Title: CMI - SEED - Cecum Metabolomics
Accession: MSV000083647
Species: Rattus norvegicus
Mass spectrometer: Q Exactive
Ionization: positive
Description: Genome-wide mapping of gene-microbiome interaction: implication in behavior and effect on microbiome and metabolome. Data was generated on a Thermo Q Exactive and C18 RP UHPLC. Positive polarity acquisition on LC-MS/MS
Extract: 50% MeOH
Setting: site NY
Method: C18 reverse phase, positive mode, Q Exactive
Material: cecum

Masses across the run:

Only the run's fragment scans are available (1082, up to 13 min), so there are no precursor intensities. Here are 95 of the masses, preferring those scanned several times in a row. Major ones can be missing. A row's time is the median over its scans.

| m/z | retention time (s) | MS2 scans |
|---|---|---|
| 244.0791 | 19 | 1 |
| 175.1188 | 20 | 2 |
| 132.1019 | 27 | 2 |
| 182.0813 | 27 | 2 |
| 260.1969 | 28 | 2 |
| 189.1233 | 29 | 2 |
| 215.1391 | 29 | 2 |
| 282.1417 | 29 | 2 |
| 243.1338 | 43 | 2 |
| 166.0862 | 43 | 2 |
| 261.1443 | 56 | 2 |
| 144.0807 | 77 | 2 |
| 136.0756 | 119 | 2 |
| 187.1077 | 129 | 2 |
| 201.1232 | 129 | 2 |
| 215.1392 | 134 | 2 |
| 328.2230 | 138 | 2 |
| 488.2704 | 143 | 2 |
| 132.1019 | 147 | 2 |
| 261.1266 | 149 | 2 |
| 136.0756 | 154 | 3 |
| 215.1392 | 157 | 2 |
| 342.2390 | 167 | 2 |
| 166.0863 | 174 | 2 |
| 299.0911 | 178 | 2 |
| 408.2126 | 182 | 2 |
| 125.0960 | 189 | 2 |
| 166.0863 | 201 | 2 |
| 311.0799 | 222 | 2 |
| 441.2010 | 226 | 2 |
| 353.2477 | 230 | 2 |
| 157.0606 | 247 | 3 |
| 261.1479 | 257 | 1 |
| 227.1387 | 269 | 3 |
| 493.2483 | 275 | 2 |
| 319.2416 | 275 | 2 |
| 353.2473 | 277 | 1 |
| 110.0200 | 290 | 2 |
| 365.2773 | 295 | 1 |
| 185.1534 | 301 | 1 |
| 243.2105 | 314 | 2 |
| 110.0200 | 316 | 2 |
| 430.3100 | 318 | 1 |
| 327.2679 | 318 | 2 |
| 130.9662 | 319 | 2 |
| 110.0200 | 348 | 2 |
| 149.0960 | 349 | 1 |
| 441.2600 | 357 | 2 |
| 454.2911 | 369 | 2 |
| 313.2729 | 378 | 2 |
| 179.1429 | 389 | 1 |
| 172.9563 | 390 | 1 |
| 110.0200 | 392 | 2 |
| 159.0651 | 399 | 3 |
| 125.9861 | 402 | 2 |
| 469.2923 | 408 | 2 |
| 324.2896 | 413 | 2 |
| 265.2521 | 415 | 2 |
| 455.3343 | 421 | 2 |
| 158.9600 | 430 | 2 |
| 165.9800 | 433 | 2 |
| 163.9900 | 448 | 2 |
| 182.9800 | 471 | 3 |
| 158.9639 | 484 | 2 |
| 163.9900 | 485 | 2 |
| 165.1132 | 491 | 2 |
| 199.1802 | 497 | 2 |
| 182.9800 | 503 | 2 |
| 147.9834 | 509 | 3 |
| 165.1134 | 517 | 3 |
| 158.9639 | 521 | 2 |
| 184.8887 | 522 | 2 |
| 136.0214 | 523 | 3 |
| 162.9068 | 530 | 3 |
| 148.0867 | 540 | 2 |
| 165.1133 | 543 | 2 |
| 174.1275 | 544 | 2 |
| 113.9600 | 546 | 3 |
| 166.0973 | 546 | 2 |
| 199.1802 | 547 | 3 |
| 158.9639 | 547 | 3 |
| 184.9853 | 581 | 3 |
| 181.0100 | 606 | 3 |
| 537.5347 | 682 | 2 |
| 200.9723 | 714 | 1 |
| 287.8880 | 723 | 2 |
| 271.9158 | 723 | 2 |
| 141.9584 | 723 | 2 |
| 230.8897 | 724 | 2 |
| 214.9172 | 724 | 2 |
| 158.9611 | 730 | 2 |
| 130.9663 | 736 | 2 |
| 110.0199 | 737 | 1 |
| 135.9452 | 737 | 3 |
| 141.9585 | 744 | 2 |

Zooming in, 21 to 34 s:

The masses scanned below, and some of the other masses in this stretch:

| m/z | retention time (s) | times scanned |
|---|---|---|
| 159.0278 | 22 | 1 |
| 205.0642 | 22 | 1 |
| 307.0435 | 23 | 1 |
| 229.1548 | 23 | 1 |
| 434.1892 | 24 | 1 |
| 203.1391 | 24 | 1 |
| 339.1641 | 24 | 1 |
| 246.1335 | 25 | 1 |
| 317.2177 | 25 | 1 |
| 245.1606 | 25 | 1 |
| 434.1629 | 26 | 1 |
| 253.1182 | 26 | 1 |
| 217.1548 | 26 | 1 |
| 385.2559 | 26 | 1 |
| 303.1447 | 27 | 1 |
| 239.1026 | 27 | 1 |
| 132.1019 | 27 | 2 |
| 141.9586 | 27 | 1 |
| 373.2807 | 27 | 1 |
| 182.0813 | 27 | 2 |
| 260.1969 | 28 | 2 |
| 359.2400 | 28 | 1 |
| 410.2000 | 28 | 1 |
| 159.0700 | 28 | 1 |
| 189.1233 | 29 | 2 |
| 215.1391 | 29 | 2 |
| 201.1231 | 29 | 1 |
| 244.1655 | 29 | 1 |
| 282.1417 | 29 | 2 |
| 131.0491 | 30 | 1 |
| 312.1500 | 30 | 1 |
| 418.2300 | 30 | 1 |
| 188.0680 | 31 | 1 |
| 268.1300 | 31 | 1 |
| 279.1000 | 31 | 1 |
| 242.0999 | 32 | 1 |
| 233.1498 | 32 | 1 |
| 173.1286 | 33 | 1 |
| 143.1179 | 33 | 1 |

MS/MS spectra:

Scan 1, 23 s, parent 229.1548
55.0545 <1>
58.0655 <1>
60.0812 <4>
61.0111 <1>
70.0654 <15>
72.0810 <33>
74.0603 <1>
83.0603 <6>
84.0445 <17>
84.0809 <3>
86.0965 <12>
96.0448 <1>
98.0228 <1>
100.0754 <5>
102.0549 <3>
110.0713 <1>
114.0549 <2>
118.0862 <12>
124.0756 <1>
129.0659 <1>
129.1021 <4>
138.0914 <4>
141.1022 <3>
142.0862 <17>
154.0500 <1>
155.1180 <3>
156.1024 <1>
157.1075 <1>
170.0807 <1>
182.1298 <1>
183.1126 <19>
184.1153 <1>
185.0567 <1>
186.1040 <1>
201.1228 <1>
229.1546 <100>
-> Likely Tmap, CC(C(=O)N1CCCC1C(=O)[O-])[N+](C)(C)C (C11H21N2O3, [M]+).
Ranked candidates for C11H20N2O3 [M]+: 71% Tmap, CC(C(=O)N1CCCC1C(=O)[O-])[N+](C)(C)C; 29% none of these
Annotated peaks: m/z 58.0655 C3H8N+; m/z 60.0812 C3H10N+ protonated trimethylamine; m/z 70.0654 C4H8N+ pyrrolinium (proline/pyrrolidine immonium); m/z 72.0810 C4H10N+; m/z 83.0603 C4H7N2+; m/z 84.0445 C4H6NO+; m/z 84.0809 C5H10N+; m/z 86.0965 C5H12N+; m/z 100.0754 C5H10NO+; m/z 102.0549 C4H8NO2+; m/z 114.0549 C5H8NO2+; m/z 118.0862 C5H12NO2+; m/z 129.1021 C6H13N2O+; m/z 138.0914 C8H12NO+ (loss of C3H9NO2); m/z 141.1022 C7H13N2O+ (loss of C4H8O2); m/z 142.0862 C7H12NO2+ (loss of C4H9NO); m/z 155.1180 C8H15N2O+ (loss of C3H6O2); m/z 183.1126 C9H15N2O2+ (loss of C2H6O); m/z 201.1228 C9H17N2O3+ (loss of C2H4); m/z 229.1546 C11H21N2O3+ (precursor)

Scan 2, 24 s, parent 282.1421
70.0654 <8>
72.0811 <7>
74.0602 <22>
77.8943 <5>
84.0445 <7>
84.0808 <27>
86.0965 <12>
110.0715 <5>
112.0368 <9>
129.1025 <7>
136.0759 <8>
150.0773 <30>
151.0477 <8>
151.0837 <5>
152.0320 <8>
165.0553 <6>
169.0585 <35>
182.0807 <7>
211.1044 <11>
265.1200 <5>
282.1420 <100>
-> C11H21N3NaO4+; most likely C11H21N3O4 as [M+Na]+. No structure assigned. A better scan would help confirm this.
Annotated peaks: m/z 70.0654 C4H8N+; m/z 72.0811 C4H10N+; m/z 74.0602 C3H8NO+; m/z 84.0445 C4H6NO+; m/z 84.0808 C5H10N+; m/z 86.0965 C5H12N+; m/z 110.0715 C5H8N3+; m/z 112.0368 C3H7NNaO2+; m/z 129.1025 C6H13N2O+; m/z 136.0759 C8H10NO+; m/z 151.0477 C5H8N2NaO2+; m/z 152.0320 C5H7NNaO3+; m/z 165.0553 C9H9O3+; m/z 169.0585 C5H10N2NaO3+; m/z 182.0807 C9H12NO3+; m/z 211.1044 C8H16N2NaO3+ (loss of C3H5NO); m/z 282.1420 C11H21N3NaO4+ (precursor)

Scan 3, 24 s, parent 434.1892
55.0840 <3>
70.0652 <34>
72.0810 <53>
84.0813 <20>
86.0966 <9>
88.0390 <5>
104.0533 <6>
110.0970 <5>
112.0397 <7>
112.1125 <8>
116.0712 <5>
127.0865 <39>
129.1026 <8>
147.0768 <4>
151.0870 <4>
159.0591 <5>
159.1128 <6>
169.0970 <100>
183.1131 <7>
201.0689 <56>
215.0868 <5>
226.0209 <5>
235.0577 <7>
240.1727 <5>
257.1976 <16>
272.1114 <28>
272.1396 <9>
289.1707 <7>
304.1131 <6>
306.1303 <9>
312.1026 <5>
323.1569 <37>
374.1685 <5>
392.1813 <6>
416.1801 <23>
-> C17H32N5O4S2+; most likely C17H31N5O4S2 as [M+H]+. No structure assigned.
Annotated peaks: m/z 70.0652 C4H8N+; m/z 72.0810 C4H10N+; m/z 84.0813 C5H10N+; m/z 86.0966 C5H12N+; m/z 88.0390 C3H6NO2+; m/z 104.0533 C4H10NS+; m/z 110.0970 C7H12N+; m/z 112.0397 C5H6NO2+; m/z 112.1125 C7H14N+; m/z 116.0712 C5H10NO2+; m/z 127.0865 C6H11N2O+; m/z 129.1026 C6H13N2O+; m/z 147.0768 C5H11N2O3+; m/z 151.0870 C8H11N2O+; m/z 159.0591 C6H11N2OS+; m/z 159.1128 C7H15N2O2+; m/z 169.0970 C8H13N2O2+; m/z 183.1131 C9H15N2O2+; m/z 257.1976 C12H25N4O2+; m/z 304.1131 C12H22N3O2S2+; m/z 306.1303 C12H24N3O2S2+; m/z 312.1026 C13H18N3O4S+; m/z 323.1569 C12H27N4O2S2+; m/z 374.1685 C15H28N5O2S2+ (loss of C2H4O2); m/z 416.1801 C17H30N5O3S2+ (loss of H2O)

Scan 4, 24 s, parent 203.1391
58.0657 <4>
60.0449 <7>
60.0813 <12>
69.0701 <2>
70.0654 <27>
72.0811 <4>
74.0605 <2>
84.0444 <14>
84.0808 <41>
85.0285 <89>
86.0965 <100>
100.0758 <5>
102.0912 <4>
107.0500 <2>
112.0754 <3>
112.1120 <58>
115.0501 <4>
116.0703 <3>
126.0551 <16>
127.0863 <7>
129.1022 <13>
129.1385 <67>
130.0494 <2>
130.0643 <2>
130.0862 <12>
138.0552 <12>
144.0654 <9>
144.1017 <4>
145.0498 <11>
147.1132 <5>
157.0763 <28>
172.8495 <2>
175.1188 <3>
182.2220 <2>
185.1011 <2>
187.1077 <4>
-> C9H19N2O3+; most likely C9H18N2O3 as [M+H]+. No structure assigned.
Annotated peaks: m/z 58.0657 C3H8N+; m/z 60.0449 C2H6NO+; m/z 60.0813 C3H10N+; m/z 70.0654 C4H8N+; m/z 72.0811 C4H10N+; m/z 84.0444 C4H6NO+; m/z 84.0808 C5H10N+; m/z 85.0285 C4H5O2+; m/z 86.0965 C5H12N+; m/z 100.0758 C5H10NO+; m/z 102.0912 C5H12NO+; m/z 112.1120 C7H14N+ (loss of C2H5NO3); m/z 126.0551 C6H8NO2+; m/z 127.0863 C6H11N2O+ (loss of C3H8O2); m/z 129.1022 C6H13N2O+ (loss of C3H6O2); m/z 129.1385 C7H17N2+ (loss of C2H2O3); m/z 130.0862 C6H12NO2+ (loss of C3H7NO); m/z 144.0654 C6H10NO3+ (loss of C3H9N); m/z 147.1132 C6H15N2O2+ (loss of C3H4O)

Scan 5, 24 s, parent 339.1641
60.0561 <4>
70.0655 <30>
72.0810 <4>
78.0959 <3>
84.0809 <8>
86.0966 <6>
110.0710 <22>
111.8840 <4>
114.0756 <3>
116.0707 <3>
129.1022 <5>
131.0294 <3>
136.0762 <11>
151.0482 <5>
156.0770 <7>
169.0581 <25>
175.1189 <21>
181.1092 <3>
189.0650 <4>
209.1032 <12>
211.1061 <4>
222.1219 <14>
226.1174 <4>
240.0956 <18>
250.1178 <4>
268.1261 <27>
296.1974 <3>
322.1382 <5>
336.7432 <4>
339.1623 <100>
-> Ion formula probably C13H24N4NaO5+.
Ranked candidates for C13H24N4O5 [M+Na]+: 15% Asn-Ile-Ala, CCC(C)C(NC(=O)C(N)CC(N)=O)C(=O)NC(C)C(=O)O; 85% none of these
Annotated peaks: m/z 70.0655 C4H8N+; m/z 72.0810 C4H10N+; m/z 84.0809 C5H10N+; m/z 86.0966 C5H12N+; m/z 110.0710 C5H8N3+; m/z 116.0707 C5H10NO2+; m/z 129.1022 C6H13N2O+; m/z 136.0762 C8H10NO+; m/z 151.0482 C5H8N2NaO2+; m/z 156.0770 C6H10N3O2+; m/z 169.0581 C5H10N2NaO3+; m/z 175.1189 C6H15N4O2+; m/z 181.1092 C8H13N4O+; m/z 189.0650 C10H9N2O2+; m/z 209.1032 C9H13N4O2+; m/z 211.1061 C8H16N2NaO3+; m/z 222.1219 C9H17N3NaO2+; m/z 240.0956 C8H15N3NaO4+ (loss of C5H9NO); m/z 250.1178 C12H16N3O3+; m/z 268.1261 C10H19N3NaO4+ (loss of C3H5NO); m/z 322.1382 C13H21N3NaO5+ (loss of NH3); m/z 339.1623 C13H24N4NaO5+ (precursor)

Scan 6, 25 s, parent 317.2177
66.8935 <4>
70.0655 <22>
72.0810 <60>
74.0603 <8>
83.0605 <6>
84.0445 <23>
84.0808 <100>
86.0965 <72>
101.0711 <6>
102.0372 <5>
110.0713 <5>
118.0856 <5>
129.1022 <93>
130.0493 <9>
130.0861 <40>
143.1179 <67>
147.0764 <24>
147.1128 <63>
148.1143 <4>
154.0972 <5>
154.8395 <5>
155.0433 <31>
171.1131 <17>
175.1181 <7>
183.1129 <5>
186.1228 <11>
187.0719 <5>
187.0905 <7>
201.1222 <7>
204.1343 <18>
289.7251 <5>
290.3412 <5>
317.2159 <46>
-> C14H29N4O4+; most likely C14H28N4O4 as [M+H]+. No structure assigned. Class: Polypeptides.
Ranked candidates for C14H28N4O4 [M+H]+: 15% leucylglycyllysine, CC(C)CC(N)C(=O)NCC(=O)NC(CCCCN)C(=O)O; 6% isoleucylglycyllysine, CCC(C)C(N)C(=O)NCC(=O)NC(CCCCN)C(=O)O; 79% none of these
Annotated peaks: m/z 70.0655 C4H8N+; m/z 72.0810 C4H10N+; m/z 74.0603 C3H8NO+; m/z 83.0605 C4H7N2+; m/z 84.0445 C4H6NO+; m/z 84.0808 C5H10N+; m/z 86.0965 C5H12N+; m/z 101.0711 C4H9N2O+; m/z 110.0713 C5H8N3+; m/z 118.0856 C5H12NO2+; m/z 129.1022 C6H13N2O+; m/z 130.0493 C5H8NO3+; m/z 130.0861 C6H12NO2+; m/z 143.1179 C7H15N2O+; m/z 147.0764 C5H11N2O3+; m/z 147.1128 C6H15N2O2+; m/z 154.0972 C7H12N3O+; m/z 171.1131 C8H15N2O2+; m/z 175.1181 C6H15N4O2+; m/z 183.1129 C9H15N2O2+; m/z 186.1228 C8H16N3O2+; m/z 187.0719 C7H11N2O4+; m/z 201.1222 C9H17N2O3+; m/z 204.1343 C8H18N3O3+; m/z 317.2159 C14H29N4O4+ (precursor)

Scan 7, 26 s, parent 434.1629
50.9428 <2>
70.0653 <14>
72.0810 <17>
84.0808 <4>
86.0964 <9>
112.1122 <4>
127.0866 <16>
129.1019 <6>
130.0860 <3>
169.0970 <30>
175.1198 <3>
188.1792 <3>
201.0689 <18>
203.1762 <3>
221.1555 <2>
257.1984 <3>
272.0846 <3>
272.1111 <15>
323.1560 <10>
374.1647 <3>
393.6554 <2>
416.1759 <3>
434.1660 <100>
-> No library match. Formula: undetermined. Mass differences fit C6H10O5 to 272.1111. Fragments with one fitting formula: 127.0866 C6H11N2O+, 112.1122 C7H14N+, 86.0964 C5H12N+, 84.0808 C5H10N+, 72.0810 C4H10N+, 70.0653 C4H8N+. Possible markers: 86.0964 (leucine or isoleucine immonium), 70.0653 (proline immonium).

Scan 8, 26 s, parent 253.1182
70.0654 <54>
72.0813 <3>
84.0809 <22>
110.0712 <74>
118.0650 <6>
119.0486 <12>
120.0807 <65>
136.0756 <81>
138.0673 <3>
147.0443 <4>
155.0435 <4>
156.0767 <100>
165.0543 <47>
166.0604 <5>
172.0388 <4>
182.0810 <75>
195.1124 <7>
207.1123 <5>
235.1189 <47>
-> Ion formula C12H17N2O4+; adduct and structure open. Class: Carboxylic acids and derivatives.
Annotated peaks: m/z 70.0654 C4H8N+; m/z 84.0809 C5H10N+; m/z 118.0650 C8H8N+; m/z 119.0486 C8H7O+; m/z 120.0807 C8H10N+; m/z 136.0756 C8H10NO+; m/z 165.0543 C9H9O3+ (loss of C3H8N2O); m/z 172.0388 C10H6NO2+; m/z 182.0810 C9H12NO3+ (loss of C3H5NO); m/z 195.1124 C10H15N2O2+ (loss of C2H2O2); m/z 207.1123 C11H15N2O2+ (loss of CH2O2)

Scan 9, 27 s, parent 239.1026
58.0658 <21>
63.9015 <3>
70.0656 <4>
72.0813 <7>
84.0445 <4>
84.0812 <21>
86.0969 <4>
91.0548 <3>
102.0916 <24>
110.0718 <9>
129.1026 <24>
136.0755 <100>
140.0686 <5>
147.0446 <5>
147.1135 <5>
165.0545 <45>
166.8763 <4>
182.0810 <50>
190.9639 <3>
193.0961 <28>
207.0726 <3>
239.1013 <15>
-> [M+H]+ of C11H14N2O4; probably Gly-Tyr, NCC(=O)NC(Cc1ccc(O)cc1)C(=O)O or a near isomer.
Annotated peaks: m/z 58.0658 C3H8N+; m/z 70.0656 C4H8N+; m/z 72.0813 C4H10N+; m/z 84.0445 C4H6NO+; m/z 84.0812 C5H10N+; m/z 86.0969 C5H12N+; m/z 102.0916 C5H12NO+; m/z 136.0755 C8H10NO+; m/z 147.0446 C9H7O2+ (loss of C2H8N2O2); m/z 165.0545 C9H9O3+ (loss of C2H6N2O); m/z 182.0810 C9H12NO3+ (loss of C2H3NO); m/z 193.0961 C10H13N2O2+ (loss of CH2O2); m/z 239.1013 C11H15N2O4+ (precursor)

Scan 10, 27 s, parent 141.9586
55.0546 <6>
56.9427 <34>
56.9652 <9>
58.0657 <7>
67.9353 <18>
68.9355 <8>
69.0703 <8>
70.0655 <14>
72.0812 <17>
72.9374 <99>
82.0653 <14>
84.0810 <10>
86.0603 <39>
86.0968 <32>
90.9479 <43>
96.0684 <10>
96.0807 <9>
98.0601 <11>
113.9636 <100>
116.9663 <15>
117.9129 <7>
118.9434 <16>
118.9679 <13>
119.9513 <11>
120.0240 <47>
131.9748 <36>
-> Reads as inorganic or metal-containing ion.

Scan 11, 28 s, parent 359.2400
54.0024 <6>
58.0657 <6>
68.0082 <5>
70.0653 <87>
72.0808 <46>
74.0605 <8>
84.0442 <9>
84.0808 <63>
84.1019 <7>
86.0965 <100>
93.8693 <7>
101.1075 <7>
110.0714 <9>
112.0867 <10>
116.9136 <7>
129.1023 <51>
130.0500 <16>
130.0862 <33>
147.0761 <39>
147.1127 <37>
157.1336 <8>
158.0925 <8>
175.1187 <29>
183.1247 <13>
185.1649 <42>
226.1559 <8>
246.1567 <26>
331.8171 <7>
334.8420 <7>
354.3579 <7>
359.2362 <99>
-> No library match. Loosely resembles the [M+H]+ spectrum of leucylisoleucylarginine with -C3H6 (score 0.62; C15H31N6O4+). Tentative formulas, best first: C15H31N6O4+, score 0.66. If right, neutral C15H30N6O4, [M+H]+. If C15H31N6O4+: peaks explained: 246.1567 C9H20N5O3+, 185.1649 C10H21N2O+, 183.1247 C8H15N4O+, 175.1187 C6H15N4O2+, 158.0925 C6H12N3O2+, 157.1336 C8H17N2O+, 147.1127 C6H15N2O2+, 147.0761 C5H11N2O3+, 130.0862 C6H12NO2+, 130.0500 C5H8NO3+, 129.1023 C6H13N2O+, 112.0867 C5H10N3+, 110.0714 C5H8N3+, 101.1075 C5H13N2+, 86.0965 C5H12N+, 84.0808 C5H10N+, 84.0442 C4H6NO+, 74.0605 C3H8NO+, 72.0808 C4H10N+, 70.0653 C4H8N+, 58.0657 C3H8N+.

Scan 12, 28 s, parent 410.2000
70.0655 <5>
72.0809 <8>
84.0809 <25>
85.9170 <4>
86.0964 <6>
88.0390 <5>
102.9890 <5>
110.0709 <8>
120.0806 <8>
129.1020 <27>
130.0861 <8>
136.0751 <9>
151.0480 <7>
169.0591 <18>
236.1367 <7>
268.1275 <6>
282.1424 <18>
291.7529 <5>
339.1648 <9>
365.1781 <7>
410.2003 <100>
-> C16H29N5NaO6+; most likely C16H29N5O6 as [M+Na]+. No structure assigned.
Annotated peaks: m/z 70.0655 C4H8N+; m/z 72.0809 C4H10N+; m/z 84.0809 C5H10N+; m/z 86.0964 C5H12N+; m/z 88.0390 C3H6NO2+; m/z 110.0709 C5H8N3+; m/z 120.0806 C8H10N+; m/z 129.1020 C6H13N2O+; m/z 130.0861 C6H12NO2+; m/z 136.0751 C8H10NO+; m/z 151.0480 C5H8N2NaO2+; m/z 236.1367 C10H19N3NaO2+; m/z 268.1275 C10H19N3NaO4+; m/z 282.1424 C11H21N3NaO4+; m/z 365.1781 C15H26N4NaO5+ (loss of CH3NO); m/z 410.2003 C16H29N5NaO6+ (precursor)

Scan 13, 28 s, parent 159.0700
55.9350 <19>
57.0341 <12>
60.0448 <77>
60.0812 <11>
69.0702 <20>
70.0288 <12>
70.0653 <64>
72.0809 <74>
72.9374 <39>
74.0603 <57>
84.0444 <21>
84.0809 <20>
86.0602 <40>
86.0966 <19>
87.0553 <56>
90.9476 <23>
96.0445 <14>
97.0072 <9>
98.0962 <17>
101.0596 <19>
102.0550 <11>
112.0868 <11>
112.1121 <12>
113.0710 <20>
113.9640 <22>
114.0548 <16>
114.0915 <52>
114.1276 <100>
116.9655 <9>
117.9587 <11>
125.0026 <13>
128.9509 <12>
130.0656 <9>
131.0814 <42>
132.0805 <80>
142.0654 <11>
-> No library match. Formula: undetermined. Fragments with one fitting formula: 142.0654 C10H8N+, 130.0656 C9H8N+, 114.0915 C6H12NO+, 112.0868 C5H10N3+, 98.0962 C6H12N+, 86.0966 C5H12N+, 86.0602 C4H8NO+, 84.0809 C5H10N+, 84.0444 C4H6NO+, 72.0809 C4H10N+, 70.0653 C4H8N+, 69.0702 C5H9+. Possible markers: 86.0966 (leucine or isoleucine immonium), 84.0809 (lysine or pipecolate immonium), 84.0444 (glutamate or glutamine fragment).

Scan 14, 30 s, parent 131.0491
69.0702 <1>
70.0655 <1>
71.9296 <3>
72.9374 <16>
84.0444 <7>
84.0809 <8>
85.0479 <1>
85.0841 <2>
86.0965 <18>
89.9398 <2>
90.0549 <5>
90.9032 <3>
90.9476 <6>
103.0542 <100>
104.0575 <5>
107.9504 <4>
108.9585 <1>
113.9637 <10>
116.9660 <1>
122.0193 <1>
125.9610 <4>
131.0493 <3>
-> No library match. Formula: undetermined. Mass differences fit CO to 103.0542. Fragments with one fitting formula: 103.0542 C8H7+, 84.0809 C5H10N+.

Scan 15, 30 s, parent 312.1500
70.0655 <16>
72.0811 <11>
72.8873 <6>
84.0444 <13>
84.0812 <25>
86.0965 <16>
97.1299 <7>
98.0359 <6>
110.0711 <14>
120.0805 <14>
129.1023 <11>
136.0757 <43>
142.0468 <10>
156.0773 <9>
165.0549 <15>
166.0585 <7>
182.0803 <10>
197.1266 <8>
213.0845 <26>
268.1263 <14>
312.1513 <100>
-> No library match. Formula: undetermined. Fragments with one fitting formula: 129.1023 C6H13N2O+, 120.0805 C8H10N+, 110.0711 C5H8N3+, 86.0965 C5H12N+, 84.0812 C5H10N+, 84.0444 C4H6NO+, 72.0811 C4H10N+, 70.0655 C4H8N+. Possible markers: 120.0805 (phenylalanine immonium), 110.0711 (histidine immonium), 86.0965 (leucine or isoleucine immonium).

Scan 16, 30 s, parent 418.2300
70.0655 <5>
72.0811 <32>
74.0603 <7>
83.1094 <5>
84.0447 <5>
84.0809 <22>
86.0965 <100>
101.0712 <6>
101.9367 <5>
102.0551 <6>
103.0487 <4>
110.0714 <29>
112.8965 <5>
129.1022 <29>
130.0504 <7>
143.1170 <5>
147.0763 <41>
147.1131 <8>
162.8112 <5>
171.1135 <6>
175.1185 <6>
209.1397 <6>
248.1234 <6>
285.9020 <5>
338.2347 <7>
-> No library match. Tentative formulas, best first: C17H32N5O7+, score 0.08. Fragments with one fitting formula: 147.1131 C6H15N2O2+, 147.0763 C5H11N2O3+, 130.0504 C5H8NO3+, 129.1022 C6H13N2O+, 102.0551 C4H8NO2+, 101.0712 C4H9N2O+, 86.0965 C5H12N+, 84.0809 C5H10N+, 84.0447 C4H6NO+, 74.0603 C3H8NO+, 72.0811 C4H10N+, 70.0655 C4H8N+. Possible markers: 86.0965 (leucine or isoleucine immonium), 84.0809 (lysine or pipecolate immonium).

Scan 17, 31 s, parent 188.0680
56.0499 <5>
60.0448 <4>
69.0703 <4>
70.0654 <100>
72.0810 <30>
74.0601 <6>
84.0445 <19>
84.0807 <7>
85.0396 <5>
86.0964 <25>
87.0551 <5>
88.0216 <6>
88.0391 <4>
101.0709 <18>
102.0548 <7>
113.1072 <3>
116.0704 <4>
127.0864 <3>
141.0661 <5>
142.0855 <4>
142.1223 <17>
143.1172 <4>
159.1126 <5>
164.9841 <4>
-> Ion formula probably C9H11NNaO2+. May be an in-source fragment.
Annotated peaks: m/z 56.0499 C3H6N+; m/z 69.0703 C5H9+; m/z 70.0654 C4H8N+; m/z 74.0601 C3H8NO+; m/z 84.0445 C4H6NO+; m/z 84.0807 C5H10N+; m/z 88.0391 C3H6NO2+; m/z 102.0548 C4H8NO2+ (loss of C5H3Na)

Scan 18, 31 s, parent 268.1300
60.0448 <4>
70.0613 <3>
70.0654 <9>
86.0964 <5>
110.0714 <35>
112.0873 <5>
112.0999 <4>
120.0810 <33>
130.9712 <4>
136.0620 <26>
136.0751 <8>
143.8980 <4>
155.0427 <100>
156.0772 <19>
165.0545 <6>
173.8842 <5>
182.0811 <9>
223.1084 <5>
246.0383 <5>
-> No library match. Formula: undetermined. Fragments with one fitting formula: 120.0810 C8H10N+, 86.0964 C5H12N+, 70.0654 C4H8N+. Possible markers: 120.0810 (phenylalanine immonium).

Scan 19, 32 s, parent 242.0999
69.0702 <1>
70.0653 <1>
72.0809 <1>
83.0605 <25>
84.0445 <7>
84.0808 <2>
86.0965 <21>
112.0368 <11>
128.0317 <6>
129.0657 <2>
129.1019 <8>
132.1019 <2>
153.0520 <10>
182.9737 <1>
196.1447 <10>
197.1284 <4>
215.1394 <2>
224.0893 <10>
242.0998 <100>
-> Likely pantothenic acid, CC(C)(CO)C(O)C(=O)NCCC(=O)O (C9H17NO5, [M+Na]+).
Ranked candidates for C9H17NO5 [M+Na]+: 87% pantothenic acid, CC(C)(CO)C(O)C(=O)NCCC(=O)O; 13% none of these
Annotated peaks: m/z 69.0702 C5H9+; m/z 70.0653 C4H8N+; m/z 72.0809 C4H10N+; m/z 84.0445 C4H6NO+; m/z 84.0808 C5H10N+; m/z 86.0965 C5H12N+; m/z 112.0368 C3H7NNaO2+; m/z 128.0317 C3H7NNaO3+; m/z 132.1019 C6H14NO2+; m/z 153.0520 C6H10NaO3+ (loss of C3H7NO2); m/z 224.0893 C9H15NNaO4+ (loss of H2O); m/z 242.0998 C9H17NNaO5+ (precursor)

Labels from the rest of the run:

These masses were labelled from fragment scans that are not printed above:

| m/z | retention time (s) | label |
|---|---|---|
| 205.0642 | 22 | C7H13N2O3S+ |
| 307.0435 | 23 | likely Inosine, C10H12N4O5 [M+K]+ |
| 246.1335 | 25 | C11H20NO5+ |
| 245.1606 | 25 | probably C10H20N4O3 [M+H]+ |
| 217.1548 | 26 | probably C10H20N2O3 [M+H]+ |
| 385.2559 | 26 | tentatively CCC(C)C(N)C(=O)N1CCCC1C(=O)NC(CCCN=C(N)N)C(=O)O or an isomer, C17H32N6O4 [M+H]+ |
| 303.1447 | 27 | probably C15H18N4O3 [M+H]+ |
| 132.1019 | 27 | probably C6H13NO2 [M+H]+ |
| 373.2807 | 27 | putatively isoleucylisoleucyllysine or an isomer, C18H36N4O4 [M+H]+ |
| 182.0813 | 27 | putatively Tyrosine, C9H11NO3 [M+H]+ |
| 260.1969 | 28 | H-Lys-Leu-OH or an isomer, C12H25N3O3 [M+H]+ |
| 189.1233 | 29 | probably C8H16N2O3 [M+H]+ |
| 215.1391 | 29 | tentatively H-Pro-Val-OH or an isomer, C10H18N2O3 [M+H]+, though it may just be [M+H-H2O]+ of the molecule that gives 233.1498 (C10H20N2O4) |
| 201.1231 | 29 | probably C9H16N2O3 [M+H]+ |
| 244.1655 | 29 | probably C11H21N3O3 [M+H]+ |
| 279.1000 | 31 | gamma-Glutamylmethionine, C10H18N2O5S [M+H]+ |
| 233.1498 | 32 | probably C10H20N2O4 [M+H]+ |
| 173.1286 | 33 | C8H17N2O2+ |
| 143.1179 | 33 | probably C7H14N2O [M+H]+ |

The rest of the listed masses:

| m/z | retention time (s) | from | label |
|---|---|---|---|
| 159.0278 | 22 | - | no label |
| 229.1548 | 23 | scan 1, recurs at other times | likely Tmap, C11H21N2O3 [M]+ (perhaps background, or a peak's tail) |
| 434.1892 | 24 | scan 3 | probably C17H31N5O4S2 [M+H]+ |
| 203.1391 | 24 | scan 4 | probably C9H18N2O3 [M+H]+ |
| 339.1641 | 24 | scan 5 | tentatively C13H24N4NaO5+ |
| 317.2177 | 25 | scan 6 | probably C14H28N4O4 [M+H]+ |
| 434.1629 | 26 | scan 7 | no label |
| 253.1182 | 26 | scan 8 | C12H17N2O4+ |
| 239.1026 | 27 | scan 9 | likely Gly-Tyr or an isomer, C11H14N2O4 [M+H]+ |
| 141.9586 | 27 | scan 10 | probably an inorganic or metal-containing ion |
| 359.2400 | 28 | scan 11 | no label |
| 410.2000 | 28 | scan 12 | probably C16H29N5O6 [M+Na]+ |
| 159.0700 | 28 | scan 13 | no label |
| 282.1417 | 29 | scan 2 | probably C11H21N3O4 [M+Na]+ |
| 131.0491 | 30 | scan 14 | no label |
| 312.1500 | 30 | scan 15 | no label |
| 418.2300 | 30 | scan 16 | no label |
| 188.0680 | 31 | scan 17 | tentatively C9H11NNaO2+ |
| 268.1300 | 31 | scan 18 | no label |
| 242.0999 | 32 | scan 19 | likely pantothenic acid, C9H17NO5 [M+Na]+ |